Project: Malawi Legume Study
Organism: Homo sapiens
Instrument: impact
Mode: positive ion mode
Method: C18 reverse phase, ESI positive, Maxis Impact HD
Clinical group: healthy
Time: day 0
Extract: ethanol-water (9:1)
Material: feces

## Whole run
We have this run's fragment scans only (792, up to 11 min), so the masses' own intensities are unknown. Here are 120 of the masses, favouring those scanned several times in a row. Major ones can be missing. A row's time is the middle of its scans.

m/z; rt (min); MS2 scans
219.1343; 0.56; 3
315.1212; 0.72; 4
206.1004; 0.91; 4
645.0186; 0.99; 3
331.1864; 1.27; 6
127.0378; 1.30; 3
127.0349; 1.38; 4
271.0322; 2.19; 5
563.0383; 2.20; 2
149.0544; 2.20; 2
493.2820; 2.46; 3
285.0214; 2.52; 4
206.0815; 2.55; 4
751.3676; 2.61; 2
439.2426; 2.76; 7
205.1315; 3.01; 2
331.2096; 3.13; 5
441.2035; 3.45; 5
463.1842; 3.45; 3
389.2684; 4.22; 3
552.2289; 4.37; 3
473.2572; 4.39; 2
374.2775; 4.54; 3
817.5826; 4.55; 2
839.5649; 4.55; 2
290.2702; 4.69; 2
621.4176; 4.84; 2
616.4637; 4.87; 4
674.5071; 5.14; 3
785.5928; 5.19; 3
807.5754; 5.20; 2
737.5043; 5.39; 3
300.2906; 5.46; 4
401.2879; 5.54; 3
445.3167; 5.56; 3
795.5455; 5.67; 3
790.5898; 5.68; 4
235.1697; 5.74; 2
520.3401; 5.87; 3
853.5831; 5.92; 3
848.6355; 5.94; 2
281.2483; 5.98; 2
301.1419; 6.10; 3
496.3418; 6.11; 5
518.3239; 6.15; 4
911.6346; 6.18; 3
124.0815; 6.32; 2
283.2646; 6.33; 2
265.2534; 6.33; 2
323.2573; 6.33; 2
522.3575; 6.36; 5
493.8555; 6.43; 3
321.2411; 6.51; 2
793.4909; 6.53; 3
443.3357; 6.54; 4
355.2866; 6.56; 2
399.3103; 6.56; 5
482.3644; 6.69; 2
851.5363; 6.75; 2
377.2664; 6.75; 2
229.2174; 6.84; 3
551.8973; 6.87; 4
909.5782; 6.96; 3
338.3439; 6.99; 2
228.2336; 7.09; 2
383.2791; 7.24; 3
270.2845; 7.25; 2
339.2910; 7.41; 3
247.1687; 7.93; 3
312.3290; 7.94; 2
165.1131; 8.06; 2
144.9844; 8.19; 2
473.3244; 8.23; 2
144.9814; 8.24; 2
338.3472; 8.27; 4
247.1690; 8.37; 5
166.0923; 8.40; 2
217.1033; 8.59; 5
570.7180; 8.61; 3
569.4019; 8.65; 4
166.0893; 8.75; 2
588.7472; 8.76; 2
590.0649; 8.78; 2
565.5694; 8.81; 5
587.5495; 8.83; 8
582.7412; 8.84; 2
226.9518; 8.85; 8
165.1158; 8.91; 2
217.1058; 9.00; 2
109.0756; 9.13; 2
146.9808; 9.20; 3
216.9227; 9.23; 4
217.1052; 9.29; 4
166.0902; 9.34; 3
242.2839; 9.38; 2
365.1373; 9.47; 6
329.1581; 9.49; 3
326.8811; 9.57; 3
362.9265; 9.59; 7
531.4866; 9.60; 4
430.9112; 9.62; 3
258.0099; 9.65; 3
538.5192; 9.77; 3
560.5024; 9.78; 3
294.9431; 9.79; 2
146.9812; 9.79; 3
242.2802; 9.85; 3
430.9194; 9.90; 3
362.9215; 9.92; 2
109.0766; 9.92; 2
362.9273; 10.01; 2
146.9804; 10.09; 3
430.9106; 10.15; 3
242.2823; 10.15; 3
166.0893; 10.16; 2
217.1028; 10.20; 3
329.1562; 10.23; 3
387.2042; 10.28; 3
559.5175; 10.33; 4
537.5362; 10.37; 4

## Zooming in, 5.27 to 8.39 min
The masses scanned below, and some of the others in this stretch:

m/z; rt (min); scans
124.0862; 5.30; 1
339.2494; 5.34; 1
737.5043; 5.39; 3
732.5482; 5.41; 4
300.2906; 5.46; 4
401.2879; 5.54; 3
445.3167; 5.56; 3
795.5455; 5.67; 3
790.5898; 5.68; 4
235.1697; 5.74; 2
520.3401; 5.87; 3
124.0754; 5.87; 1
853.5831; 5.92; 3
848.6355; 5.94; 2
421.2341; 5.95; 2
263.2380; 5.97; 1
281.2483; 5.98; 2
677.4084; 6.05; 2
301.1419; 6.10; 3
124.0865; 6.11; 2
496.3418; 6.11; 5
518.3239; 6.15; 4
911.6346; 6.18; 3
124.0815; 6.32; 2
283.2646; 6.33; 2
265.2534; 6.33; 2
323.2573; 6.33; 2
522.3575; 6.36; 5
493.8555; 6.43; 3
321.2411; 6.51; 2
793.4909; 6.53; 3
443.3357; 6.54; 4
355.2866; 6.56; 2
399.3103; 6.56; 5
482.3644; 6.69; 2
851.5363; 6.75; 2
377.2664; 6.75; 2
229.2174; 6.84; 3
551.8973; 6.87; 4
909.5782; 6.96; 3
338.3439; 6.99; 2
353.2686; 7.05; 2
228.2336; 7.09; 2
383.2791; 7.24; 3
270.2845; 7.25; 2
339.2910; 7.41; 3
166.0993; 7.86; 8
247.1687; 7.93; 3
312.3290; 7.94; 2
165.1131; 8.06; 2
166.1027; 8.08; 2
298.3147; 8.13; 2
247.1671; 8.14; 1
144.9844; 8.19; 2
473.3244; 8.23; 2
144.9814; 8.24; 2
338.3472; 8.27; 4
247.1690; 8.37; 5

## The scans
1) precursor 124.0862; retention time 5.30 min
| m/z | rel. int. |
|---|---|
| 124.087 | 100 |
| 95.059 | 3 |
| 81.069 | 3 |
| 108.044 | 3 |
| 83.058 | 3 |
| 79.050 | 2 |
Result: Ion formula probably C6H10N3+.

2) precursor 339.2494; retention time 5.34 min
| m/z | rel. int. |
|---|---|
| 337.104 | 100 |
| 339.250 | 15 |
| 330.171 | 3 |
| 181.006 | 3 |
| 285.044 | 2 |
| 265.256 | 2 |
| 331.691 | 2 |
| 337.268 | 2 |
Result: Ion formula probably C18H36NaO4+. A better scan would help confirm this. Some main peaks are unassigned, so the spectrum may be mixed.

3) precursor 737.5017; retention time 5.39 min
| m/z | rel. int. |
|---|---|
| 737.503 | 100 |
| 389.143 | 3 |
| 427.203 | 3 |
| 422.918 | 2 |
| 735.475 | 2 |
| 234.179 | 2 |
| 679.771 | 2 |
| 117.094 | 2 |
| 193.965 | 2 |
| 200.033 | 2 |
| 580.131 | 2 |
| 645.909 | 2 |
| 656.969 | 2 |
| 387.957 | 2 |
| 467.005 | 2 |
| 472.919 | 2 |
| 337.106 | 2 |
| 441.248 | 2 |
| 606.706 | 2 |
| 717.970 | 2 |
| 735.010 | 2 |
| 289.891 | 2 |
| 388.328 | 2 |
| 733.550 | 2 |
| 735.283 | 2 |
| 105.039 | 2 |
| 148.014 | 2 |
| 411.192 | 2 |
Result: The ion is C36H74NaO13+. This ion alone may not settle the call.

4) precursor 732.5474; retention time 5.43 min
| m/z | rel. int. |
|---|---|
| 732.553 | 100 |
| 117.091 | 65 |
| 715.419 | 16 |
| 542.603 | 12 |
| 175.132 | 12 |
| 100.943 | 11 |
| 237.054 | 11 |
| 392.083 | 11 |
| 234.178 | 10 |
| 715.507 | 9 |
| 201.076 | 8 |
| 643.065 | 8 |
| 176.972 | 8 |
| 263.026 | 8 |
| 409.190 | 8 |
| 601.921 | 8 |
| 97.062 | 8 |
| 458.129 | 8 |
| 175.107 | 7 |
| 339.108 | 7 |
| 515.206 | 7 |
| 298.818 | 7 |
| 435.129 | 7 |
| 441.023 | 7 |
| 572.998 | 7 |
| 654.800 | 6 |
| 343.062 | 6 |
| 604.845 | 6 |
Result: Ion formula probably C36H78NO13+. A better scan would help confirm this.

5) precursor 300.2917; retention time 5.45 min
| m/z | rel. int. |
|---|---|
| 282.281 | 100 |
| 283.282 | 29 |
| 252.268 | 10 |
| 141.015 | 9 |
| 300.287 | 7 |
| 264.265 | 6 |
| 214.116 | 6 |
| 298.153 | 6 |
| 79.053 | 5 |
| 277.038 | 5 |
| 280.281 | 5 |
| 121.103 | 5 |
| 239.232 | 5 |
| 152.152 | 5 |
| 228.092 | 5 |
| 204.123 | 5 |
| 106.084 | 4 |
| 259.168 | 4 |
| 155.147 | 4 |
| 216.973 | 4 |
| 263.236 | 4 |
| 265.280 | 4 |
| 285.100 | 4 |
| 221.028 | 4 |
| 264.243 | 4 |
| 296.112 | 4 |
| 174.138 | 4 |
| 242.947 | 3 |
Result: C18H38NO2+; most likely C18H37NO2 as [M+H]+. No structure assigned. (p = 0.90).
Peak assignments:
  79.053 = C6H7+
  252.268 = C17H34N+ loss of CH4O2
  282.281 = C18H36NO+ loss of H2O
  300.287 = C18H38NO2+ (precursor)

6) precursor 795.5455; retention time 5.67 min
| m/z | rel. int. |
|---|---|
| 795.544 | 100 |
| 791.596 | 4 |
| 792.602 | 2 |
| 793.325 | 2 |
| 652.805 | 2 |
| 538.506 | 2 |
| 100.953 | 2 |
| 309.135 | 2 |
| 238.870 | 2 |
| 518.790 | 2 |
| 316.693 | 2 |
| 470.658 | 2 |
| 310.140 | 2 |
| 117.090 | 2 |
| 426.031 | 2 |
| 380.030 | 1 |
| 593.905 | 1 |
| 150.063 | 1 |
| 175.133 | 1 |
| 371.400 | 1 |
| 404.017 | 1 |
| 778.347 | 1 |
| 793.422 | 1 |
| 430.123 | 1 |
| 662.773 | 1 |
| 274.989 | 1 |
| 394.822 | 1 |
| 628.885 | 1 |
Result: Ion formula probably C39H80NaO14+. This ion alone may not settle the call.

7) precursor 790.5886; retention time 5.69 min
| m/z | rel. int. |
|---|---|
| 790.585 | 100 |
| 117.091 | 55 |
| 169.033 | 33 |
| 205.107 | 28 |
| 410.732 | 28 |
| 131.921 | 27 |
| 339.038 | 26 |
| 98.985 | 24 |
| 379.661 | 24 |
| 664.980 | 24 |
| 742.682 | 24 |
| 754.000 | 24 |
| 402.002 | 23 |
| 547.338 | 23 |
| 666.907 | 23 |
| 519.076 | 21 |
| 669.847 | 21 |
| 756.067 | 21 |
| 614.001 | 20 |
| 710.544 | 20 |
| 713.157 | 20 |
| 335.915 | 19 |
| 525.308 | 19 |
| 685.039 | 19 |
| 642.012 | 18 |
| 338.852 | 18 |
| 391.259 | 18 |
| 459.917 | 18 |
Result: Ion formula probably C39H84NO14+. This ion alone may not settle the call. Some main peaks are unassigned, so the spectrum may be mixed.

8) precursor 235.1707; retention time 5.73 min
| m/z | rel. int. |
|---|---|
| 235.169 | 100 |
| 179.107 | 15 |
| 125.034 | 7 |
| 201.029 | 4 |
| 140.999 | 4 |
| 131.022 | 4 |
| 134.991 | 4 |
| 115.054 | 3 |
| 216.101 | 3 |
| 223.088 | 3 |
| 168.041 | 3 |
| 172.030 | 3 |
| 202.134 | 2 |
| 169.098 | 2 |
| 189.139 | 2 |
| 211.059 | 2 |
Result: Ion formula probably C15H23O2+. A better scan would help confirm this.

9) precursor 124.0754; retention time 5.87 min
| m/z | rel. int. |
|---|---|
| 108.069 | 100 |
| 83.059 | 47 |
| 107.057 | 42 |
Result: Ion formula probably C7H10NO+.

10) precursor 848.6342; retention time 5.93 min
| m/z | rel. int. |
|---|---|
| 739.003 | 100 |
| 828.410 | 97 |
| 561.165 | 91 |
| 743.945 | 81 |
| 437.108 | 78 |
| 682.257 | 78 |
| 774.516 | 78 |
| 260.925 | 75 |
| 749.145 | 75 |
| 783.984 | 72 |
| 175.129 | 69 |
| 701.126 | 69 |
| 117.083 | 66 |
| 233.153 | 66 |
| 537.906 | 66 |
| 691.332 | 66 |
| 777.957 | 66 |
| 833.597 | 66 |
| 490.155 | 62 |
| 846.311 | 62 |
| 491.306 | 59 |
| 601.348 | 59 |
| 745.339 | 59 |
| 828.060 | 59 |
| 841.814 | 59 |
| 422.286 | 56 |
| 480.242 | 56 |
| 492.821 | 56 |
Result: Ion formula probably C42H90NO15+. This ion alone may not settle the call. Some main peaks are unassigned, so the spectrum may be mixed.

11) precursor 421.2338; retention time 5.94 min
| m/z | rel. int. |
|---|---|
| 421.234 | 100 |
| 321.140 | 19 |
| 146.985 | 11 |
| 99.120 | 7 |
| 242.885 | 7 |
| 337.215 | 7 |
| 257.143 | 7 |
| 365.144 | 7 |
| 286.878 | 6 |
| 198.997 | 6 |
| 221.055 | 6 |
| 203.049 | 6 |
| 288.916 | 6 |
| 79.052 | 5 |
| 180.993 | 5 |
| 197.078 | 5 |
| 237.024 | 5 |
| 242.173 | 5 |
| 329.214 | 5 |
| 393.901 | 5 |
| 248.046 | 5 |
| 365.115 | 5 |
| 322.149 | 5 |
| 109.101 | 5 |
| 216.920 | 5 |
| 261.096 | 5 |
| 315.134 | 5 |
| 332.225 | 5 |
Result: Ion formula probably C18H39NaO7P+.

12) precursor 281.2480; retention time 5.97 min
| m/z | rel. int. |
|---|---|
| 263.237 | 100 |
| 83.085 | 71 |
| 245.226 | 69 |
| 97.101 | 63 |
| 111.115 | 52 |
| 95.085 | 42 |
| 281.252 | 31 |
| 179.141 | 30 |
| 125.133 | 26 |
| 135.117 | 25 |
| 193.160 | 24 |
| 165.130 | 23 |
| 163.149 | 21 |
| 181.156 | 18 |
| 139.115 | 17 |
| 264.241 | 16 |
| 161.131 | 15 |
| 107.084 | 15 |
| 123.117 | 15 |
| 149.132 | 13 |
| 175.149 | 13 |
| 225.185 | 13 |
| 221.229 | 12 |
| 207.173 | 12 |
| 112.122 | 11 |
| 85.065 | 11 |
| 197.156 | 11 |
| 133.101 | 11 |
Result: C18H33O2+; most likely C18H32O2 as [M+H]+. No structure assigned. (p = 0.82).
Peak assignments:
  83.085 = C6H11+ loss of C12H22O2
  85.065 = C5H9O+ loss of C13H24O
  95.085 = C7H11+ loss of C11H22O2
  97.101 = C7H13+ loss of C11H20O2
  123.117 = C9H15+ loss of C9H18O2
  125.133 = C9H17+ loss of C9H16O2
  133.101 = C10H13+
  135.117 = C10H15+ loss of C8H18O2
  149.132 = C11H17+ loss of C7H16O2
  163.149 = C12H19+ loss of C6H14O2
  193.160 = C13H21O+ loss of C5H12O
  207.173 = C14H23O+ loss of C4H10O
  225.185 = C14H25O2+ loss of C4H8
  245.226 = C18H29+ loss of 2 H2O
  263.237 = C18H31O+ loss of H2O

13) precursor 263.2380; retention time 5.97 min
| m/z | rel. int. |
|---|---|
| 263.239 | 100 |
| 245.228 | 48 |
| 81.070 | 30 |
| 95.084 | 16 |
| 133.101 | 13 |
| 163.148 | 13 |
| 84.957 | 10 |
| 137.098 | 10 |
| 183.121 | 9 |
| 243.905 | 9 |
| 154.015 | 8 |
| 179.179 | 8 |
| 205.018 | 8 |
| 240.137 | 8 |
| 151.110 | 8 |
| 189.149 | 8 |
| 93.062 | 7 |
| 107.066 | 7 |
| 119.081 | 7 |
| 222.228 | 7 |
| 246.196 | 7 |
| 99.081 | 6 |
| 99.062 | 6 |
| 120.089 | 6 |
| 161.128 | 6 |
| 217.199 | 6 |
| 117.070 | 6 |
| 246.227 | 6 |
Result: The ion is C18H31O+.

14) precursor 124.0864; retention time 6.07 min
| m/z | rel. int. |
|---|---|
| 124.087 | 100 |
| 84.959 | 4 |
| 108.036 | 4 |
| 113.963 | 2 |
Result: Ion formula probably C6H10N3+.

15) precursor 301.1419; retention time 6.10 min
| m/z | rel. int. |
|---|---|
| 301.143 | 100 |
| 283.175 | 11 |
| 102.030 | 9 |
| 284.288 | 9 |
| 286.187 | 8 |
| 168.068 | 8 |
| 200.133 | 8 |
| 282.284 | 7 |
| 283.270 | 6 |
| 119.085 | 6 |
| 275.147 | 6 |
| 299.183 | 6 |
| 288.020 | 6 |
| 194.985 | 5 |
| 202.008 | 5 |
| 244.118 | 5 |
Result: Ion formula probably C16H22NaO4+. A better scan would help confirm this.

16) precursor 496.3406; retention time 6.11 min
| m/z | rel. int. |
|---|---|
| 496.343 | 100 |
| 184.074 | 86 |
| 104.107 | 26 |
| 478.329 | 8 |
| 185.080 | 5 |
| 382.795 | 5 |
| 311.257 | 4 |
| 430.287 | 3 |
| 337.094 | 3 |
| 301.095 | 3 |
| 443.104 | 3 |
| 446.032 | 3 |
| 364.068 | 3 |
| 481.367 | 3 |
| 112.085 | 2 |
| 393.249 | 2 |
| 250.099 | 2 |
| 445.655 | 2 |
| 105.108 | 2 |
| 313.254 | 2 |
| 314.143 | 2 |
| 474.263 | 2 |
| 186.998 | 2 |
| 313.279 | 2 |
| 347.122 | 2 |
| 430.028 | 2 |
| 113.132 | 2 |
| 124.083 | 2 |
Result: Fragments are those of a lysophosphatidylcholine. Mass fits LPC 16:0, C24H50NO7P, as [M+H]+.
Peak assignments:
  104.107 = C5H14NO+
  184.074 = C5H15NO4P+
  311.257 = C19H35O3+
  478.329 = C24H49NO6P+ loss of H2O
  496.343 = C24H51NO7P+ (precursor)

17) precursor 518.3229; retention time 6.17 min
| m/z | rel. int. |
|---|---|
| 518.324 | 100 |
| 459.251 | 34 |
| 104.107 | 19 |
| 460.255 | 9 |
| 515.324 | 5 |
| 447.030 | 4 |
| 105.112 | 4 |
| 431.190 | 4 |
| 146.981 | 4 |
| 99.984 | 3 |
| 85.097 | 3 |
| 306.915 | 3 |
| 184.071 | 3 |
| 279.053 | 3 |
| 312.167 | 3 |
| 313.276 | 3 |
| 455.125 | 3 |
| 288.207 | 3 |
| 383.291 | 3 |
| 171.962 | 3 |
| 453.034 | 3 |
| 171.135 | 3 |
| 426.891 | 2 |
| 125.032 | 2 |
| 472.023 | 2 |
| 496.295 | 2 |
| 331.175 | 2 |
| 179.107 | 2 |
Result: Elutes with scan 16, and the two masses fit one molecule, C24H50NO7P, as [M+H]+ there and [M+Na]+ here. Likely the lipid LPC 16:0 (C24H50NO7P, [M+Na]+). (p = 0.74).
Peak assignments:
  104.107 = C5H14NO+
  146.981 = C2H5NaO4P+
  179.107 = C11H15O2+
  313.276 = C19H37O3+
  383.291 = C19H44O5P+ loss of C5H6NNaO2
  459.251 = C21H41NaO7P+ loss of C3H9N
  518.324 = C24H50NNaO7P+ (precursor)

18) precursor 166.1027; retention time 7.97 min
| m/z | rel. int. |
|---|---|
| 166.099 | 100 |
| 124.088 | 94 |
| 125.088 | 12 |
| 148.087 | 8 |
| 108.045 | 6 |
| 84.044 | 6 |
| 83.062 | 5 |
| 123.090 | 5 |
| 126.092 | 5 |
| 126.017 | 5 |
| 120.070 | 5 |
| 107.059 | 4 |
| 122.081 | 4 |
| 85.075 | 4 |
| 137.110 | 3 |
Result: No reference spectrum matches. No confident formula.

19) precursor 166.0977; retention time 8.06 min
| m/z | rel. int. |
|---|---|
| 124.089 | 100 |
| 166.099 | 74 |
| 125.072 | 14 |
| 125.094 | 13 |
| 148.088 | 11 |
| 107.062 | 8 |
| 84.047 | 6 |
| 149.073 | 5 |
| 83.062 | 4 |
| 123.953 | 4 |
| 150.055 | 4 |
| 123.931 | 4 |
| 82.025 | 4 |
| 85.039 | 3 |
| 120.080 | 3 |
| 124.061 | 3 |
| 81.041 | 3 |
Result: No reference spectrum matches. Candidate ion formulas, none certain: C8H12N3O+ 0.90. The first would be C8H11N3O as [M+H]+. Assuming C8H12N3O+: fragments: 148.088 C8H10N3+, 125.072 C6H9N2O+. Precursor loses H2O to 148.088.

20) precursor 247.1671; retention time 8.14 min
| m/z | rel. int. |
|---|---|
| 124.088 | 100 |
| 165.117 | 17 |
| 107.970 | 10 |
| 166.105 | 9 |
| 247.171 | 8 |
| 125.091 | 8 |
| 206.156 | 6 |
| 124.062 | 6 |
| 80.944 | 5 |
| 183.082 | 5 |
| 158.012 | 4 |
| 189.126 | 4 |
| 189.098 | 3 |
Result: Ion formula probably C12H19N6+. (p = 0.82).
Peak assignments:
  124.088 = C6H10N3+ loss of C6H9N3

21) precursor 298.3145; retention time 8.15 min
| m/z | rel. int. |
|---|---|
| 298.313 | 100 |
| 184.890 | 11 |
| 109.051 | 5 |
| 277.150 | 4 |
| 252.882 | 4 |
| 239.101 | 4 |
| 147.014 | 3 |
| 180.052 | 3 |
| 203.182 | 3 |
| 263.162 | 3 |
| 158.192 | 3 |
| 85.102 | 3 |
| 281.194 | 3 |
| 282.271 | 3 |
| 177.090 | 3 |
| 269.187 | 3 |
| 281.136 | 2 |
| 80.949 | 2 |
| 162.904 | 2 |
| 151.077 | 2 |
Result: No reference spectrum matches. No confident formula. Fragments with one fitting formula: 85.102 C6H13+.

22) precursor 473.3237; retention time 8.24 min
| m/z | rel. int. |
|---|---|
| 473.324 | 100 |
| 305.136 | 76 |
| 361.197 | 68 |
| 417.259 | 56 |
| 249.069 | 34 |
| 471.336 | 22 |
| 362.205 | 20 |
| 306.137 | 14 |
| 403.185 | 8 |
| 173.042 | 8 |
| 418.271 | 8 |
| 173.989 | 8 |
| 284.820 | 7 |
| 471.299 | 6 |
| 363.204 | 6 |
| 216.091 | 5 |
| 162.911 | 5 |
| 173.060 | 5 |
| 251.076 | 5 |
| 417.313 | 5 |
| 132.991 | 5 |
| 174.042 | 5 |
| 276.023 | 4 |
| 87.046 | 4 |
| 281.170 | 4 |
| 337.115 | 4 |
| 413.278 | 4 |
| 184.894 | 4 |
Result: Ion formula probably C29H45O5+. A better scan would help confirm this.

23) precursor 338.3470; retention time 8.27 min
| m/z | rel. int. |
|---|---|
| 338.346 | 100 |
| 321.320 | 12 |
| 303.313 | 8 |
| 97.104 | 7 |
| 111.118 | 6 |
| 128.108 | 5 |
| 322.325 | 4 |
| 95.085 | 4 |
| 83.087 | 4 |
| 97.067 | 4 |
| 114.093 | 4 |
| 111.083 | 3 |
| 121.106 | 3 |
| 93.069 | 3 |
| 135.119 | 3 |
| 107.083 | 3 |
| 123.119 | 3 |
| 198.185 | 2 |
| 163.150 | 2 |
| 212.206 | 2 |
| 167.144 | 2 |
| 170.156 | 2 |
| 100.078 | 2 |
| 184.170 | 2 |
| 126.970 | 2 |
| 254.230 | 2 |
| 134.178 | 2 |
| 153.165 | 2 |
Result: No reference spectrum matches. No confident formula. Precursor loses NH3 to 321.320. Fragments with one fitting formula: 128.108 C7H14NO+, 114.093 C6H12NO+, 111.118 C8H15+, 93.069 C7H9+, 83.087 C6H11+.

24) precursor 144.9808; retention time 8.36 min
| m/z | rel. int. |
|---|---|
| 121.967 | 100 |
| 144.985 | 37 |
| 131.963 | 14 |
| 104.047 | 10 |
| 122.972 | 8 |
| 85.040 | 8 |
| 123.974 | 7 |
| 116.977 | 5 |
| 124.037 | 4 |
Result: Reads as inorganic or metal-containing ion. (p = 0.80)

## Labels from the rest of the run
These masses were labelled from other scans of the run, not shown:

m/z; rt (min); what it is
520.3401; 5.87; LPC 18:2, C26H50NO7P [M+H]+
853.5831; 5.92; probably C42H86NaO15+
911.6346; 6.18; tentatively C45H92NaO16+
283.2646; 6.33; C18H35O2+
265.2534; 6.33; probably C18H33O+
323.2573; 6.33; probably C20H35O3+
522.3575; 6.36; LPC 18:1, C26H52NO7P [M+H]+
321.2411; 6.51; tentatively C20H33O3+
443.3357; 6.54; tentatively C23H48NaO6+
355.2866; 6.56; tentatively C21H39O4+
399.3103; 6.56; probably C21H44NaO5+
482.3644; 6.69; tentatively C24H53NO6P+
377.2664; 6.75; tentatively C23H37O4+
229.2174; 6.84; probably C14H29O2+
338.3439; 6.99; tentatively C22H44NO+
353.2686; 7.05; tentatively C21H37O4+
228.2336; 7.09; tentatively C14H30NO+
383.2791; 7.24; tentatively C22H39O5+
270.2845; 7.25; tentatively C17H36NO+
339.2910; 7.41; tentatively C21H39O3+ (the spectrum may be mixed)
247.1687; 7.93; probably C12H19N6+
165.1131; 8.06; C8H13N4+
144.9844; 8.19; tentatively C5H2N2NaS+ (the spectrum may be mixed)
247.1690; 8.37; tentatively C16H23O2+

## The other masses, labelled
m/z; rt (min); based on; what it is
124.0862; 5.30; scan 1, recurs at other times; tentatively C6H10N3+ (perhaps background, or a peak's tail)
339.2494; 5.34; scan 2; tentatively C18H36NaO4+ (the spectrum may be mixed)
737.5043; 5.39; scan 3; probably C36H74NaO13+
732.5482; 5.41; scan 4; tentatively C36H78NO13+
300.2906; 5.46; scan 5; probably C18H37NO2 [M+H]+
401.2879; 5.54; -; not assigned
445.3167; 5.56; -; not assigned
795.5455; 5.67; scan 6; tentatively C39H80NaO14+
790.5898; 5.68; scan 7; tentatively C39H84NO14+ (the spectrum may be mixed)
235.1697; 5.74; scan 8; tentatively C15H23O2+
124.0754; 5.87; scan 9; tentatively C7H10NO+
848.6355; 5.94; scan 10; tentatively C42H90NO15+ (the spectrum may be mixed)
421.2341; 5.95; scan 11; tentatively C18H39NaO7P+
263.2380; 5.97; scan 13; probably C18H31O+
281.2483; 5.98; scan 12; probably C18H32O2 [M+H]+
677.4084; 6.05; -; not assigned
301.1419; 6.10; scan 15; tentatively C16H22NaO4+
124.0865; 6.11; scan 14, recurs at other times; tentatively C6H10N3+ (perhaps background, or a peak's tail)
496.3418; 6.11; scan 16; LPC 16:0, C24H50NO7P [M+H]+
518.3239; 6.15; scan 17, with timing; probably [M+Na]+ of the molecule that gives 496.3418 (LPC 16:0)
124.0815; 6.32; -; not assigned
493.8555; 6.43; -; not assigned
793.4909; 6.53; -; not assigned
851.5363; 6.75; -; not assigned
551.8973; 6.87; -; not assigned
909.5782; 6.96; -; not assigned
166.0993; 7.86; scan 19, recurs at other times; not assigned (perhaps background, or a peak's tail)
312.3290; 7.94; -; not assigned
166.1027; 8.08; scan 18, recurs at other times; not assigned (perhaps background, or a peak's tail)
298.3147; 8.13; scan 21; not assigned
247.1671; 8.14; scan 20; tentatively C12H19N6+
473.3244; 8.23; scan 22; tentatively C29H45O5+
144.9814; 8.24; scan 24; probably an inorganic or metal-containing ion
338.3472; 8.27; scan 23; not assigned

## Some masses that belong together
- At 6.11 min, 2 masses probably come from one molecule, LPC 16:0 (C24H50NO7P): 496.3418 [M+H]+ and 518.3239 [M+Na]+.